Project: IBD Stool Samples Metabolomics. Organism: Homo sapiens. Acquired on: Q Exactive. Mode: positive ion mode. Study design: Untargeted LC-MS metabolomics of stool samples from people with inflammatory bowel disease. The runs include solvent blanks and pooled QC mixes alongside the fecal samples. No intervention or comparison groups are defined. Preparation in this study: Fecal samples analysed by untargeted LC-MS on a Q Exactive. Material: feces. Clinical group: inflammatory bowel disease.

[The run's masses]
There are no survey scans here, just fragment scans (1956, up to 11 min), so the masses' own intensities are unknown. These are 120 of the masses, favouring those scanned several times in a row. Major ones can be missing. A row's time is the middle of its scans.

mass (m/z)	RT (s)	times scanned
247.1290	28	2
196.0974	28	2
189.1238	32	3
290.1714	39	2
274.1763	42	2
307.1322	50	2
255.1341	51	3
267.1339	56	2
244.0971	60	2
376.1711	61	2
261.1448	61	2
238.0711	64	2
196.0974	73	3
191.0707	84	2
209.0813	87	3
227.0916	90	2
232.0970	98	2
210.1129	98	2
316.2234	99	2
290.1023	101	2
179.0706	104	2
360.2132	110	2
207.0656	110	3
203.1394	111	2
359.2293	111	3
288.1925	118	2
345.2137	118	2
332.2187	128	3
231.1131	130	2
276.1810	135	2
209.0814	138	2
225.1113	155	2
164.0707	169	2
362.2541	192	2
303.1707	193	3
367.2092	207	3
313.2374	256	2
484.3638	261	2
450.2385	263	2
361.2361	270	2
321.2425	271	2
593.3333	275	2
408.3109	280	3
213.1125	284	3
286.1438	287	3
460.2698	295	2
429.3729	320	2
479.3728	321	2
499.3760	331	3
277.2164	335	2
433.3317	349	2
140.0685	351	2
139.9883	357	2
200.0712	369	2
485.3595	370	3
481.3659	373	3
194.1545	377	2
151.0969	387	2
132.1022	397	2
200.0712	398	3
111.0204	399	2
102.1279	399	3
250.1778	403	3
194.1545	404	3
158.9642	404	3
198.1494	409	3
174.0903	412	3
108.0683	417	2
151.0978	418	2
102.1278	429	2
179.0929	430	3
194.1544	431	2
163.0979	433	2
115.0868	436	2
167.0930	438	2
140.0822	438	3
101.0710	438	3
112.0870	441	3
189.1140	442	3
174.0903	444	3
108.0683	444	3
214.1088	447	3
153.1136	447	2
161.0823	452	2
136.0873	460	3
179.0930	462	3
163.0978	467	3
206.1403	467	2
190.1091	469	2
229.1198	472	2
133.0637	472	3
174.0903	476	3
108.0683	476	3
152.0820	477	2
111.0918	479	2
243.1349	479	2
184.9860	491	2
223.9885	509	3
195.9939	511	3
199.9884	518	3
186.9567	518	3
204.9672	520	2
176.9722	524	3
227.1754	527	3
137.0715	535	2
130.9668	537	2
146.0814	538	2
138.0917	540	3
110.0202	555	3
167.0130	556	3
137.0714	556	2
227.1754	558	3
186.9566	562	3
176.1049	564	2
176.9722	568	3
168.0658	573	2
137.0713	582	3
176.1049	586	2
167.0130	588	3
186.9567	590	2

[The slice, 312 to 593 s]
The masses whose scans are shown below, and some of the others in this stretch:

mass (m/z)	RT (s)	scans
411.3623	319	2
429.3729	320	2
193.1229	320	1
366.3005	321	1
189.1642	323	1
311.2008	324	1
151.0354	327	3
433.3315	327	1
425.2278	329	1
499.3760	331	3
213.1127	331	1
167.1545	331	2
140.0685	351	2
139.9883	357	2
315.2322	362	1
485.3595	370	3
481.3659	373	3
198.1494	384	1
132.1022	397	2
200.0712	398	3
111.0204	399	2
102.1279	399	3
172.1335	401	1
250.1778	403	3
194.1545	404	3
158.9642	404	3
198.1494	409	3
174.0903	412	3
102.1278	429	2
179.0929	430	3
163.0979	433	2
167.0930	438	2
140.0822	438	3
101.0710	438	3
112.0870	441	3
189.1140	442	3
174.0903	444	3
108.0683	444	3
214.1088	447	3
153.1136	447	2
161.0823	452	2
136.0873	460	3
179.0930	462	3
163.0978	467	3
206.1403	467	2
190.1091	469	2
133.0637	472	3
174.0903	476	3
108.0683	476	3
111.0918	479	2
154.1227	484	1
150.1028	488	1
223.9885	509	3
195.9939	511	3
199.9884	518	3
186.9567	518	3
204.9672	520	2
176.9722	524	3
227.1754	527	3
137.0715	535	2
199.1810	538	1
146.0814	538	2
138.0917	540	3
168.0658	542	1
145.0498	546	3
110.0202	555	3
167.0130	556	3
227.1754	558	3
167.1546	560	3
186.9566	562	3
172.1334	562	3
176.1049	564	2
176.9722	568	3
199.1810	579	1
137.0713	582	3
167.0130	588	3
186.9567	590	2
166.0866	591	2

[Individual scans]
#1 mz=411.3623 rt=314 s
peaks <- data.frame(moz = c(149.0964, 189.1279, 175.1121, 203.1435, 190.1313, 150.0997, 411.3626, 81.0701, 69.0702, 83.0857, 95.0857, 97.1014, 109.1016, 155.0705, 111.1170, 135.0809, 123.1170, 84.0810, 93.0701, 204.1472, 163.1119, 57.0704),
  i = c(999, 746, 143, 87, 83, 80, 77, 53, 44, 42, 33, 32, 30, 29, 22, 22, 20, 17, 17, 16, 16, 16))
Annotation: Tentatively CC(C)=CCCC(C)CCCC(C)=CCCC1(C)CCc2cc(C)c(C)c(C)c2O1 or a related isomer (C29H46O, [M+H]+). Class: Prenol lipids.
Chance of each structure:
  CC(C)=CCCC(C)CCCC(C)=CCCC1(C)CCc2cc(C)c(C)c(C)c2O1 as [M+H]+: 0.09
  CC(C)=CCCC(C)CCCC(C)CCCC1(C)CCc2c(C)c(O)c(C)c(C)c2O1 as [M+H-H2O]+: 0.06
  CC(C)=CCCC(C)CCCC(C)=CCCC1(C)CCc2c(C)cc(C)c(C)c2O1 as [M+H]+ (in silico): 0.03
  something else: 0.82
Assigned peaks:
  69.0702 C5H9+
  81.0701 C6H9+
  83.0857 C6H11+
  149.0964 C10H13O+
  175.1121 C12H15O+
  189.1279 C13H17O+
  203.1435 C14H19O+
  411.3626 C29H47O+ (precursor)

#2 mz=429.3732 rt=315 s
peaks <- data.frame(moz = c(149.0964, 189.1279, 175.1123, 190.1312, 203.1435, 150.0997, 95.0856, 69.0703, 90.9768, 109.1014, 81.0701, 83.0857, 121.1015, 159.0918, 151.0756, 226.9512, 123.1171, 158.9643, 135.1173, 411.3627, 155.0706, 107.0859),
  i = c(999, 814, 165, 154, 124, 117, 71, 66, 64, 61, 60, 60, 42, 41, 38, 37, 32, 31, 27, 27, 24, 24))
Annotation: Composition C29H49O2+; not identified further. Class: Prenol lipids.
Assigned peaks:
  69.0703 C5H9+
  81.0701 C6H9+
  83.0857 C6H11+
  95.0856 C7H11+
  109.1014 C8H13+
  121.1015 C9H13+
  149.0964 C10H13O+
  175.1123 C12H15O+
  189.1279 C13H17O+
  203.1435 C14H19O+

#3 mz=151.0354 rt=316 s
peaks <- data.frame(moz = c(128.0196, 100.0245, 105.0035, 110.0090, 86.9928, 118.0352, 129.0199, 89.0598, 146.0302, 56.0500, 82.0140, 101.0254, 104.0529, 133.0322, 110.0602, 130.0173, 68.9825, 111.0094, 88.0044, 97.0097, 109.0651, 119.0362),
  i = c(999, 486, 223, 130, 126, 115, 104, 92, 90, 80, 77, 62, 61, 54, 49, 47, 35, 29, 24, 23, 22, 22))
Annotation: Probably not a sample metabolite as such: magnesium adduct ion, MgC5H7N2O2+.

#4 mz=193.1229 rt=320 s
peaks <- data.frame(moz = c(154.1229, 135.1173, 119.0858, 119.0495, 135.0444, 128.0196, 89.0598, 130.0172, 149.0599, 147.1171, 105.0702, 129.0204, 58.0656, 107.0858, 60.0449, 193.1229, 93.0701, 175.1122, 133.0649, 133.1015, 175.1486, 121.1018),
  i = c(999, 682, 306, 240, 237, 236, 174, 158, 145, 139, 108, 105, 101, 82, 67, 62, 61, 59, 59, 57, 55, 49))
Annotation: Ion formula probably C12H17O2+. The call may need more than this one scan.
Assigned peaks:
  93.0701 C7H9+
  105.0702 C8H9+ (loss of C4H8O2)
  107.0858 C8H11+ (loss of C4H6O2)
  119.0495 C8H7O+ (loss of C4H10O)
  119.0858 C9H11+ (loss of C3H6O2)
  121.1018 C9H13+ (loss of C3H4O2)
  133.0649 C9H9O+ (loss of C3H8O)
  133.1015 C10H13+ (loss of C2H4O2)
  135.0444 C8H7O2+ (loss of C4H10)
  135.1173 C10H15+ (loss of C2H2O2)
  147.1171 C11H15+ (loss of CH2O2)
  149.0599 C9H9O2+ (loss of C3H8)
  175.1122 C12H15O+ (loss of H2O)
  193.1229 C12H17O2+ (precursor)

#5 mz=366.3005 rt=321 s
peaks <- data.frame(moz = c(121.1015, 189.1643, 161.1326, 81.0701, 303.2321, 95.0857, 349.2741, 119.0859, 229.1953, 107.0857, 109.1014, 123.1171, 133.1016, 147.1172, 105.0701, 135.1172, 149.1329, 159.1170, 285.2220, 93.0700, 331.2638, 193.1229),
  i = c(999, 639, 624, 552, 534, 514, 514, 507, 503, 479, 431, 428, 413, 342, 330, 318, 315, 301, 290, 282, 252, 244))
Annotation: Composition C22H40NO3+; not identified further.
Assigned peaks:
  81.0701 C6H9+
  93.0700 C7H9+
  95.0857 C7H11+
  105.0701 C8H9+
  107.0857 C8H11+
  109.1014 C8H13+
  119.0859 C9H11+
  121.1015 C9H13+
  123.1171 C9H15+
  133.1016 C10H13+
  135.1172 C10H15+
  147.1172 C11H15+
  149.1329 C11H17+
  159.1170 C12H15+
  161.1326 C12H17+
  189.1643 C14H21+
  193.1229 C12H17O2+
  285.2220 C20H29O+
  303.2321 C20H31O2+
  331.2638 C22H35O2+ (loss of H2O + NH3)
  349.2741 C22H37O3+ (loss of NH3)

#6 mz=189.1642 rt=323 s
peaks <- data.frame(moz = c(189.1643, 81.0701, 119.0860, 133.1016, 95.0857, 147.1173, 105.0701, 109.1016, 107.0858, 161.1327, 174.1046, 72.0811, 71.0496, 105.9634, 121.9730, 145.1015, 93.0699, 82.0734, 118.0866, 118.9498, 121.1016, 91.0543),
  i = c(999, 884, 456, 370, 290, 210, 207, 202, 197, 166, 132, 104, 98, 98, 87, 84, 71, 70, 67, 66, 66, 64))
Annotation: Composition C14H21+; not identified further.
Assigned peaks:
  81.0701 C6H9+
  91.0543 C7H7+ (loss of C7H14)
  93.0699 C7H9+ (loss of C7H12)
  95.0857 C7H11+ (loss of C7H10)
  105.0701 C8H9+ (loss of C6H12)
  107.0858 C8H11+ (loss of C6H10)
  109.1016 C8H13+ (loss of C6H8)
  119.0860 C9H11+ (loss of C5H10)
  121.1016 C9H13+ (loss of C5H8)
  133.1016 C10H13+ (loss of C4H8)
  145.1015 C11H13+ (loss of C3H8)
  147.1173 C11H15+ (loss of C3H6)
  161.1327 C12H17+ (loss of C2H4)
  189.1643 C14H21+ (precursor)

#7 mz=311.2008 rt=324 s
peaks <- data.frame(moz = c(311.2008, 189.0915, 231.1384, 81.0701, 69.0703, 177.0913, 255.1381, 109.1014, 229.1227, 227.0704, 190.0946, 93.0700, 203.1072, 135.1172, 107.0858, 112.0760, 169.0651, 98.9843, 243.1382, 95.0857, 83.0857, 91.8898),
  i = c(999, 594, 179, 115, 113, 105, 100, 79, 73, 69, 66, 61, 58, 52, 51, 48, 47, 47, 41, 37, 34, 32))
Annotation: Ion C21H27O2+, likely [M+H]+ of C21H26O2; structure open.
Chance of each structure for C21H26O2 [M+H]+:
  C#CCCCc1cc(O)c(C2C=C(C)CCC2C(=C)C)c(O)c1: 0.15
  C=C(C)C1CCC(C)=CC1c1c(O)cc(C2=CCCC2)cc1O (in silico): 0.04
  something else: 0.81
Assigned peaks:
  69.0703 C5H9+
  81.0701 C6H9+
  83.0857 C6H11+
  93.0700 C7H9+
  95.0857 C7H11+
  107.0858 C8H11+
  109.1014 C8H13+
  135.1172 C10H15+
  169.0651 C12H9O+
  177.0913 C11H13O2+
  189.0915 C12H13O2+
  203.1072 C13H15O2+
  229.1227 C15H17O2+ (loss of C6H10)
  231.1384 C15H19O2+ (loss of C6H8)
  243.1382 C16H19O2+ (loss of C5H8)
  255.1381 C17H19O2+ (loss of C4H8)
  311.2008 C21H27O2+ (precursor)

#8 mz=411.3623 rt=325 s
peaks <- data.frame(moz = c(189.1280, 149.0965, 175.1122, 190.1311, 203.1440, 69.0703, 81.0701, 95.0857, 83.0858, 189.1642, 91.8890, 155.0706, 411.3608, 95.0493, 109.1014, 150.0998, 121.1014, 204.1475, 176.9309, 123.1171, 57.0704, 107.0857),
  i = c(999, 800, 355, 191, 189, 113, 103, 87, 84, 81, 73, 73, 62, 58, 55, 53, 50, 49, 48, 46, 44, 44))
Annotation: Tentatively CC(C)=CCCC(C)CCCC(C)=CCCC1(C)CCc2cc(C)c(C)c(C)c2O1 or a related isomer (C29H46O, [M+H]+).
Chance of each structure:
  CC(C)=CCCC(C)CCCC(C)=CCCC1(C)CCc2cc(C)c(C)c(C)c2O1 as [M+H]+: 0.09
  CC(C)=CCCC(C)CCCC(C)CCCC1(C)CCc2c(C)c(O)c(C)c(C)c2O1 as [M+H-H2O]+: 0.06
  CC(C)=CCCC(C)CCCC(C)=CCCC1(C)CCc2c(C)cc(C)c(C)c2O1 as [M+H]+ (in silico): 0.03
  something else: 0.82
Assigned peaks:
  57.0704 C4H9+
  69.0703 C5H9+
  81.0701 C6H9+
  83.0858 C6H11+
  95.0493 C6H7O+
  95.0857 C7H11+
  107.0857 C8H11+
  109.1014 C8H13+
  121.1014 C9H13+
  123.1171 C9H15+
  149.0965 C10H13O+
  175.1122 C12H15O+
  189.1280 C13H17O+
  189.1642 C14H21+
  203.1440 C14H19O+
  411.3608 C29H47O+ (precursor)

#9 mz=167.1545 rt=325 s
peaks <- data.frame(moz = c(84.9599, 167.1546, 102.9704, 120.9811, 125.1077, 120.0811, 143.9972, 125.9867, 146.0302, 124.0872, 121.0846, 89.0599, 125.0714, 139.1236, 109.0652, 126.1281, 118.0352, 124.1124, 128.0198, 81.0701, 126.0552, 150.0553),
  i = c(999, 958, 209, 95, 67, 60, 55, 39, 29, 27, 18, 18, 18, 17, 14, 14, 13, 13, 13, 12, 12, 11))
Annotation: Ion formula probably C10H19N2+. The call may need more than this one scan. Much of the strong signal is not assigned to this ion.

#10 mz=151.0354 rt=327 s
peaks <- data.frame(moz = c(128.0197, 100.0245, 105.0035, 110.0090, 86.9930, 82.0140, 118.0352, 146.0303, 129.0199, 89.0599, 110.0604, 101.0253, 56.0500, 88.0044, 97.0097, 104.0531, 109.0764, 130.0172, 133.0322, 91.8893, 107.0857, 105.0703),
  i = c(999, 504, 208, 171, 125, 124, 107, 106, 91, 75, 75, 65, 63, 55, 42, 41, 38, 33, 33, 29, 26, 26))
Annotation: Probably not a sample metabolite as such: magnesium adduct ion, MgC5H7N2O2+.

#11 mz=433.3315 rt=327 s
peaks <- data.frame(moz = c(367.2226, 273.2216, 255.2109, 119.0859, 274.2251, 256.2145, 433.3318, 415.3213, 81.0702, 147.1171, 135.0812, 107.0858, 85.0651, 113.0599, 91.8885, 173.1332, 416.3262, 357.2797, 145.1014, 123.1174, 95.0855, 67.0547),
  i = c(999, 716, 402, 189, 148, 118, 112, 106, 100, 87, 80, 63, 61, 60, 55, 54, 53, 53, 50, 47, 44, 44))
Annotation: Composition C27H45O4+; not identified further.
Assigned peaks:
  67.0547 C5H7+
  81.0702 C6H9+
  85.0651 C5H9O+
  95.0855 C7H11+
  107.0858 C8H11+
  113.0599 C6H9O2+
  119.0859 C9H11+
  123.1174 C9H15+
  135.0812 C9H11O+
  145.1014 C11H13+
  147.1171 C11H15+
  173.1332 C13H17+
  255.2109 C19H27+
  273.2216 C19H29O+
  357.2797 C24H37O2+ (loss of C3H8O2)
  415.3213 C27H43O3+ (loss of H2O)
  433.3318 C27H45O4+ (precursor)

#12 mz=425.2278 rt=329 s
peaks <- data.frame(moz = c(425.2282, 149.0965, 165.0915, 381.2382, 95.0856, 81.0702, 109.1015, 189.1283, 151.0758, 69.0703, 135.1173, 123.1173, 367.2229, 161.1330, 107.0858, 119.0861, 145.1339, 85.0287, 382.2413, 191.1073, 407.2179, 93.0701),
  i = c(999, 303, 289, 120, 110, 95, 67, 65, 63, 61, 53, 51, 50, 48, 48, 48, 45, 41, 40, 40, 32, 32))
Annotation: Precursor loses H2O to 407.2179, CO2 to 381.2382. Candidate ion formulas, none certain: C21H33N2O7+, score 0.50. Top candidate: [M+H]+ of C21H32N2O7. Under C21H33N2O7+: fragment formulas: 407.2179 C21H31N2O6+, 381.2382 C20H33N2O5+, 367.2229 C19H31N2O5+, 191.1073 C12H15O2+, 189.1283 C13H17O+, 165.0915 C10H13O2+, 161.1330 C12H17+, 151.0758 C9H11O2+, 149.0965 C10H13O+, 145.1339 C7H17N2O+, 135.1173 C10H15+, 123.1173 C9H15+, 119.0861 C9H11+, 109.1015 C8H13+, 107.0858 C8H11+, 95.0856 C7H11+, 93.0701 C7H9+, 85.0287 C4H5O2+, 81.0702 C6H9+, 69.0703 C5H9+.

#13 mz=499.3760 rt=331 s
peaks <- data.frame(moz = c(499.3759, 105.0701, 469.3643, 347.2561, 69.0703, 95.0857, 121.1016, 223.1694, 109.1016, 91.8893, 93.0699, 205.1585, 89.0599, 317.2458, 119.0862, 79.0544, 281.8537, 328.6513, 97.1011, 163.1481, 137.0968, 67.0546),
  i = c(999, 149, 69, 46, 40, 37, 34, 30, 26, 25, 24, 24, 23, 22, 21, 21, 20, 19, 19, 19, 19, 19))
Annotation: Ion formula probably C30H52NaO4+.
Assigned peaks:
  67.0546 C5H7+
  69.0703 C5H9+
  79.0544 C6H7+
  93.0699 C7H9+
  95.0857 C7H11+
  97.1011 C7H13+
  105.0701 C8H9+
  109.1016 C8H13+
  119.0862 C9H11+
  121.1016 C9H13+
  137.0968 C9H13O+
  163.1481 C12H19+
  205.1585 C14H21O+
  223.1694 C14H23O2+
  317.2458 C19H34NaO2+
  347.2561 C20H36NaO3+
  499.3759 C30H52NaO4+ (precursor)

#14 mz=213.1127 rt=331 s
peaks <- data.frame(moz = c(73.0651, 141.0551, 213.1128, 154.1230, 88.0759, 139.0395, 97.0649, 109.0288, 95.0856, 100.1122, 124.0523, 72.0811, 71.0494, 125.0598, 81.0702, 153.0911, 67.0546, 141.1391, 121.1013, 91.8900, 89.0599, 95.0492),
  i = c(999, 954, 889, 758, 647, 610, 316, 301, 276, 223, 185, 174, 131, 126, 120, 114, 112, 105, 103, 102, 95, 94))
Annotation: Ion formula probably C11H17O4+.
Assigned peaks:
  67.0546 C5H7+
  71.0494 C4H7O+
  73.0651 C4H9O+
  81.0702 C6H9+
  89.0599 C4H9O2+
  95.0492 C6H7O+
  95.0856 C7H11+
  97.0649 C6H9O+
  109.0288 C6H5O2+
  121.1013 C9H13+ (loss of C2H4O4)
  124.0523 C7H8O2+•
  125.0598 C7H9O2+ (loss of C4H8O2)
  139.0395 C7H7O3+ (loss of C4H10O)
  141.0551 C7H9O3+ (loss of C4H8O)
  153.0911 C9H13O2+ (loss of C2H4O2)
  213.1128 C11H17O4+ (precursor)

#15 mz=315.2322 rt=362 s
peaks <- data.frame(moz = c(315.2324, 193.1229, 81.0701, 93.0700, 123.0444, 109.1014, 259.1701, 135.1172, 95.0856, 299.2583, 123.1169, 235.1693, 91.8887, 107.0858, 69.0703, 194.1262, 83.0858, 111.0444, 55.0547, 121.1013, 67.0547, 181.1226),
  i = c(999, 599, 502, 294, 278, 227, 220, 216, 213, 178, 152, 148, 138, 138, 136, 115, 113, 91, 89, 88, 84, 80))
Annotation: Tentatively CC=CC1CCC(C)=CC1c1c(O)cc(CCCCC)cc1O or a related isomer (C21H30O2, [M+H]+).
Assigned peaks:
  55.0547 C4H7+
  67.0547 C5H7+
  69.0703 C5H9+
  81.0701 C6H9+
  83.0858 C6H11+
  93.0700 C7H9+
  95.0856 C7H11+
  107.0858 C8H11+
  109.1014 C8H13+
  111.0444 C6H7O2+
  121.1013 C9H13+
  123.0444 C7H7O2+
  123.1169 C9H15+
  135.1172 C10H15+
  181.1226 C11H17O2+
  193.1229 C12H17O2+
  235.1693 C15H23O2+ (loss of C6H8)
  259.1701 C17H23O2+ (loss of C4H8)
  315.2324 C21H31O2+ (precursor)

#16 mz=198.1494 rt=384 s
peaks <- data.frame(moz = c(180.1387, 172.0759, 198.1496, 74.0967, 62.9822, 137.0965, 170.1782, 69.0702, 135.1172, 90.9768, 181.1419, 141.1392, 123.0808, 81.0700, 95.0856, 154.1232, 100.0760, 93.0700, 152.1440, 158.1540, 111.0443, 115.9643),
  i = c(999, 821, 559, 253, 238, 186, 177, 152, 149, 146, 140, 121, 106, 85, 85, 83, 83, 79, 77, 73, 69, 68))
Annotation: Ion formula probably C11H20NO2+.
Assigned peaks:
  69.0702 C5H9+
  74.0967 C4H12N+
  81.0700 C6H9+
  93.0700 C7H9+
  95.0856 C7H11+
  100.0760 C5H10NO+ (loss of C6H10O)
  111.0443 C6H7O2+ (loss of C5H13N)
  123.0808 C8H11O+ (loss of C3H9NO)
  135.1172 C10H15+ (loss of CH5NO2)
  137.0965 C9H13O+ (loss of C2H7NO)
  152.1440 C10H18N+ (loss of CH2O2)
  154.1232 C9H16NO+ (loss of C2H4O)
  180.1387 C11H18NO+ (loss of H2O)
  198.1496 C11H20NO2+ (precursor)

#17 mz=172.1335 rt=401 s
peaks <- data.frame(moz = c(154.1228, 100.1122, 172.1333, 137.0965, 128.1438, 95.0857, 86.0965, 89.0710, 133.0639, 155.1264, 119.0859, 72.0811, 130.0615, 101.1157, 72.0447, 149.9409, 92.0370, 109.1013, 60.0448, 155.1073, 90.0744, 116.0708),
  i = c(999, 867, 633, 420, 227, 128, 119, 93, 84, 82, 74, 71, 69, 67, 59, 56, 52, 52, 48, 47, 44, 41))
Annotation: Likely gabapentin, NCC1(CC(=O)O)CCCCC1 (C9H17NO2, [M+H]+).
Chance of each structure for C9H17NO2 [M+H]+:
  gabapentin, NCC1(CC(=O)O)CCCCC1: 0.79
  something else: 0.21
Assigned peaks:
  60.0448 C2H6NO+
  72.0447 C3H6NO+
  72.0811 C4H10N+
  86.0965 C5H12N+ (loss of C4H6O2)
  95.0857 C7H11+ (loss of C2H7NO2)
  100.1122 C6H14N+ (loss of C3H4O2)
  109.1013 C8H13+ (loss of CH5NO2)
  116.0708 C5H10NO2+ (loss of C4H8)
  119.0859 C9H11+ (loss of 2 H2O + NH3)
  128.1438 C8H18N+ (loss of CO2)
  137.0965 C9H13O+ (loss of H2O + NH3)
  154.1228 C9H16NO+ (loss of H2O)
  155.1073 C9H15O2+ (loss of NH3)
  172.1333 C9H18NO2+ (precursor)

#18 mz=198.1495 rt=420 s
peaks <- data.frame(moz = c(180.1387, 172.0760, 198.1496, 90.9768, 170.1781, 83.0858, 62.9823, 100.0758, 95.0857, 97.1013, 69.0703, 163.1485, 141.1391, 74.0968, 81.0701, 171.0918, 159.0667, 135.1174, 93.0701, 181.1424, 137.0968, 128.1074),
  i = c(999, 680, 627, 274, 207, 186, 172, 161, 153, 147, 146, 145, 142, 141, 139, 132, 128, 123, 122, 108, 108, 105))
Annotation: Ion formula probably C11H20NO2+.
Assigned peaks:
  69.0703 C5H9+
  74.0968 C4H12N+
  81.0701 C6H9+
  83.0858 C6H11+
  93.0701 C7H9+
  95.0857 C7H11+
  97.1013 C7H13+
  100.0758 C5H10NO+ (loss of C6H10O)
  128.1074 C7H14NO+ (loss of C4H6O)
  135.1174 C10H15+ (loss of CH5NO2)
  137.0968 C9H13O+ (loss of C2H7NO)
  180.1387 C11H18NO+ (loss of H2O)
  198.1496 C11H20NO2+ (precursor)

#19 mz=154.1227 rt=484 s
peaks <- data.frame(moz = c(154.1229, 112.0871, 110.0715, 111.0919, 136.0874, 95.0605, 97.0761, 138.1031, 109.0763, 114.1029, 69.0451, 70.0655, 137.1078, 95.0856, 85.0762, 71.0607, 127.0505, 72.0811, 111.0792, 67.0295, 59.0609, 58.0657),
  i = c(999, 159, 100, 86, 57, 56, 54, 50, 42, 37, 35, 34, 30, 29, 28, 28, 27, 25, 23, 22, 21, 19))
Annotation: Ion formula probably C9H16NO+.

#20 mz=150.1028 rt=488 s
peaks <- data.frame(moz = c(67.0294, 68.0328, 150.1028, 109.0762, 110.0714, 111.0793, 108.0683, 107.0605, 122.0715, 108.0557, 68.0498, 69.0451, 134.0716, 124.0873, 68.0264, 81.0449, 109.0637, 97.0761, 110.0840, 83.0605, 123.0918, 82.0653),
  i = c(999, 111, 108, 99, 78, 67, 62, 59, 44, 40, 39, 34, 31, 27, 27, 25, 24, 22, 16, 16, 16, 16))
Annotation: Ion C8H12N3+, likely [M+H]+ of C8H11N3; structure open.
Assigned peaks:
  67.0294 C3H3N2+ (loss of C5H9N)
  107.0605 C6H7N2+ (loss of C2H5N)
  109.0762 C6H9N2+ (loss of C2H3N)
  110.0714 C5H8N3+ (loss of C3H4)
  122.0715 C6H8N3+ (loss of C2H4)
  150.1028 C8H12N3+ (precursor)

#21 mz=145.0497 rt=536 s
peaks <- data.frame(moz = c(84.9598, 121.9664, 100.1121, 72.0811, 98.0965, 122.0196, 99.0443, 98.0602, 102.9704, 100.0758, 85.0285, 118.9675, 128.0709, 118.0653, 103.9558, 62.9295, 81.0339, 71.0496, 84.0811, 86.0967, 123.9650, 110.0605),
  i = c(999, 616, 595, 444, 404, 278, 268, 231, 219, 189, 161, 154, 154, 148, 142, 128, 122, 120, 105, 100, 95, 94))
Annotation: Precursor loses CH2O2 to 99.0443, C2H4O2 to 85.0285, CH2O2 + H2O to 81.0339, C2H2O3 to 71.0496. By mass alone: 110.0605 C6H8NO+, 99.0443 C5H7O2+, 85.0285 C4H5O2+, 81.0339 C5H5O+, 71.0496 C4H7O+.

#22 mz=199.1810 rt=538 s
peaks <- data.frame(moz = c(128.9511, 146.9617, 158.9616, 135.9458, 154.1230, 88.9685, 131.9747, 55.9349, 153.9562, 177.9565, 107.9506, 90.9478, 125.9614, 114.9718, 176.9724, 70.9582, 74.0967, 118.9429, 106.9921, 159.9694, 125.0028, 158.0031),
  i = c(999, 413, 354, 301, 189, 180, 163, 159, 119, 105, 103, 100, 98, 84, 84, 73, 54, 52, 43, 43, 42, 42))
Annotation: Ion formula probably C11H23N2O+. The call may need more than this one scan. Much of the strong signal is not assigned to this ion.

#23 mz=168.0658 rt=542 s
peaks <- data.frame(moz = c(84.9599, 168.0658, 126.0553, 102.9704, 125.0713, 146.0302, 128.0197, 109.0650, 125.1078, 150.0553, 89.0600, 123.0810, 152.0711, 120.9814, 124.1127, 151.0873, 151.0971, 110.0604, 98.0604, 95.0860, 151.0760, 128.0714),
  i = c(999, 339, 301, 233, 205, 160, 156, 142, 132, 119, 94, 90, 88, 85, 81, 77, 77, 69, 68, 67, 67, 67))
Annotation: Ion C8H10NO3+, likely [M+H]+ of C8H9NO3; structure open. Much of the strong signal is not assigned to this ion.

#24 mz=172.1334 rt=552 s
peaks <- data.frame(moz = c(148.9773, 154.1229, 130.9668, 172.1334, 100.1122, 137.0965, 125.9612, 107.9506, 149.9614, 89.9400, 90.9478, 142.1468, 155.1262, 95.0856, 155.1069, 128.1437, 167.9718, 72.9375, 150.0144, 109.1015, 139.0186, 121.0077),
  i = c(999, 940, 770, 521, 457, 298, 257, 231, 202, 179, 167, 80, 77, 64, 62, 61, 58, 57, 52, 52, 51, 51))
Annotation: Composition C9H18NO2+; not identified further. Much of the strong signal is not assigned to this ion.

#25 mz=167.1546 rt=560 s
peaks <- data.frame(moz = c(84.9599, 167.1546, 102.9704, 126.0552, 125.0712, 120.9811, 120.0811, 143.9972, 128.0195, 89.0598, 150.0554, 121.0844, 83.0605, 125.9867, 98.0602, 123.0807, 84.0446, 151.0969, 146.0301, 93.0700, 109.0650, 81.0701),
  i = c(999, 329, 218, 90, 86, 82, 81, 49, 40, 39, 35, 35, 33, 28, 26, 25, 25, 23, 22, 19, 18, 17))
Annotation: No annotation.

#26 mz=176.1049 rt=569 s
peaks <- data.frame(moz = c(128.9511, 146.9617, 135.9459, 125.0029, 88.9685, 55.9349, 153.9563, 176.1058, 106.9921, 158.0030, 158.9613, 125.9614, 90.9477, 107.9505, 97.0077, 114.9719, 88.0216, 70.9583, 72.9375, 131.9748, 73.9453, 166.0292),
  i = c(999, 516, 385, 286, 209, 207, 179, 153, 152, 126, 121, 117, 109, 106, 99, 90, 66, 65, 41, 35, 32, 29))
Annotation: Ion formula probably C9H15NNaO+. This ion alone may not settle the call. Much of the strong signal is not assigned to this ion.

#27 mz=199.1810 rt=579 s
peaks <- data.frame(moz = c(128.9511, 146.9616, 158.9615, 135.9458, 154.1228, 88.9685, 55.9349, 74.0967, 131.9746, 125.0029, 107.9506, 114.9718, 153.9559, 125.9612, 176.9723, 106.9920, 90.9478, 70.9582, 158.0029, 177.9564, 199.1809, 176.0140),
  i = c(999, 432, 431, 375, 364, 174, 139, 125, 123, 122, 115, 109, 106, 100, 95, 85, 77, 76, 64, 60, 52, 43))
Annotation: Ion formula probably C11H23N2O+. The call may need more than this one scan. Much of the strong signal is not assigned to this ion.

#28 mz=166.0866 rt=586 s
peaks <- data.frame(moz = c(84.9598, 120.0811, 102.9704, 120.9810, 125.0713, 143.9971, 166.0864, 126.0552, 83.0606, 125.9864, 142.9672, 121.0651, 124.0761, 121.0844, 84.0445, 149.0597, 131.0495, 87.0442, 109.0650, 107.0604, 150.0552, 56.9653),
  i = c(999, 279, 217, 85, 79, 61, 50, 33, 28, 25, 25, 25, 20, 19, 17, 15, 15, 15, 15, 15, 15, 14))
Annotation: Composition C9H12NO2+; not identified further. Much of the strong signal is not assigned to this ion.

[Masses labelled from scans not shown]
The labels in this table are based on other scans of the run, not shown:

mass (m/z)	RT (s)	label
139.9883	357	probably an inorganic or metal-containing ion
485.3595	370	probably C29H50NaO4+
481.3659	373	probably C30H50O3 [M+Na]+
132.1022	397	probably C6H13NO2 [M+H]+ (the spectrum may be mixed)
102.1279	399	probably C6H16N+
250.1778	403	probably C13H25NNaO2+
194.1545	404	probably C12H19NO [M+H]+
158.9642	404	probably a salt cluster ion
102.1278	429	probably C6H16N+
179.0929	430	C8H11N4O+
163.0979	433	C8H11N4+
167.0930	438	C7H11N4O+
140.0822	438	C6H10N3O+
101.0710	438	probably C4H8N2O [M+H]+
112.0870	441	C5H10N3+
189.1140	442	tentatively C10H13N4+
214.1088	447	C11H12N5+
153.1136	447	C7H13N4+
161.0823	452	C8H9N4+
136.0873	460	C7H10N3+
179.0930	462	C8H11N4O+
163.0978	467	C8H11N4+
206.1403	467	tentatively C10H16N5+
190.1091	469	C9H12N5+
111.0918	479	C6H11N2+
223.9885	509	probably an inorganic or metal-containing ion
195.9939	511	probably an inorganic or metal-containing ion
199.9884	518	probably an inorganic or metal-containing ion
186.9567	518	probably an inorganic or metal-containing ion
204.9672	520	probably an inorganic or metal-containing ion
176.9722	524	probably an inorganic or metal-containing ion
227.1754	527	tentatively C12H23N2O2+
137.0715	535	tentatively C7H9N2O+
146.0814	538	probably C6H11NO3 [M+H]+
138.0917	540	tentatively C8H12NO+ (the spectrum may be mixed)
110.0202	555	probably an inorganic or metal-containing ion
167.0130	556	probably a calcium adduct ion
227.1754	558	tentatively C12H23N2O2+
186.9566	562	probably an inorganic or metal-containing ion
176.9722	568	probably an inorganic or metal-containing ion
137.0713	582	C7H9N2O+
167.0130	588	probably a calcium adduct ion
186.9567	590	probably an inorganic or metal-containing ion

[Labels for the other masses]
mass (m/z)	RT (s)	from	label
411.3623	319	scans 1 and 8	tentatively CC(C)=CCCC(C)CCCC(C)=CCCC1(C)CCc2cc(C)c(C)c(C)c2O1 or an isomer, C29H46O [M+H]+
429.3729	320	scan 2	C29H49O2+
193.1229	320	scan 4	tentatively C12H17O2+
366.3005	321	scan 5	C22H40NO3+
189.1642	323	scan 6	C14H21+
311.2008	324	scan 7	probably C21H26O2 [M+H]+
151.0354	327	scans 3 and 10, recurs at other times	probably a magnesium adduct ion (perhaps background, or a peak's tail)
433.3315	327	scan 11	C27H45O4+
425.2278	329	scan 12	no label
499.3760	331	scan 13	tentatively C30H52NaO4+
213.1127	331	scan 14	tentatively C11H17O4+
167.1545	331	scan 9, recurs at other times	tentatively C10H19N2+ (the spectrum may be mixed) (perhaps background, or a peak's tail)
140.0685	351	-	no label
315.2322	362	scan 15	tentatively CC=CC1CCC(C)=CC1c1c(O)cc(CCCCC)cc1O or an isomer, C21H30O2 [M+H]+
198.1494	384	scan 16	tentatively C11H20NO2+
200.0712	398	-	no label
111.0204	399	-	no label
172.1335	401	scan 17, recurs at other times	likely gabapentin, C9H17NO2 [M+H]+ (perhaps background, or a peak's tail)
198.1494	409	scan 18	tentatively C11H20NO2+
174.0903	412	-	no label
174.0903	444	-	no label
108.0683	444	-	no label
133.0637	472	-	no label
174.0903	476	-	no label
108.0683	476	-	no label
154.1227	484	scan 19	tentatively C9H16NO+
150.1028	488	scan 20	probably C8H11N3 [M+H]+
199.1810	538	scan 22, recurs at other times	tentatively C11H23N2O+ (the spectrum may be mixed) (perhaps background, or a peak's tail)
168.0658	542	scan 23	probably C8H9NO3 [M+H]+ (the spectrum may be mixed)
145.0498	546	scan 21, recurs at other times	no label (perhaps background, or a peak's tail)
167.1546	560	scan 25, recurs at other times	no label (perhaps background, or a peak's tail)
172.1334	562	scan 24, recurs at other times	probably C9H18NO2+ (the spectrum may be mixed) (perhaps background, or a peak's tail)
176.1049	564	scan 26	tentatively C9H15NNaO+ (the spectrum may be mixed)
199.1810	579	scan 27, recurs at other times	tentatively C11H23N2O+ (the spectrum may be mixed) (perhaps background, or a peak's tail)
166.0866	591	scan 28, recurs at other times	probably C9H12NO2+ (the spectrum may be mixed) (perhaps background, or a peak's tail)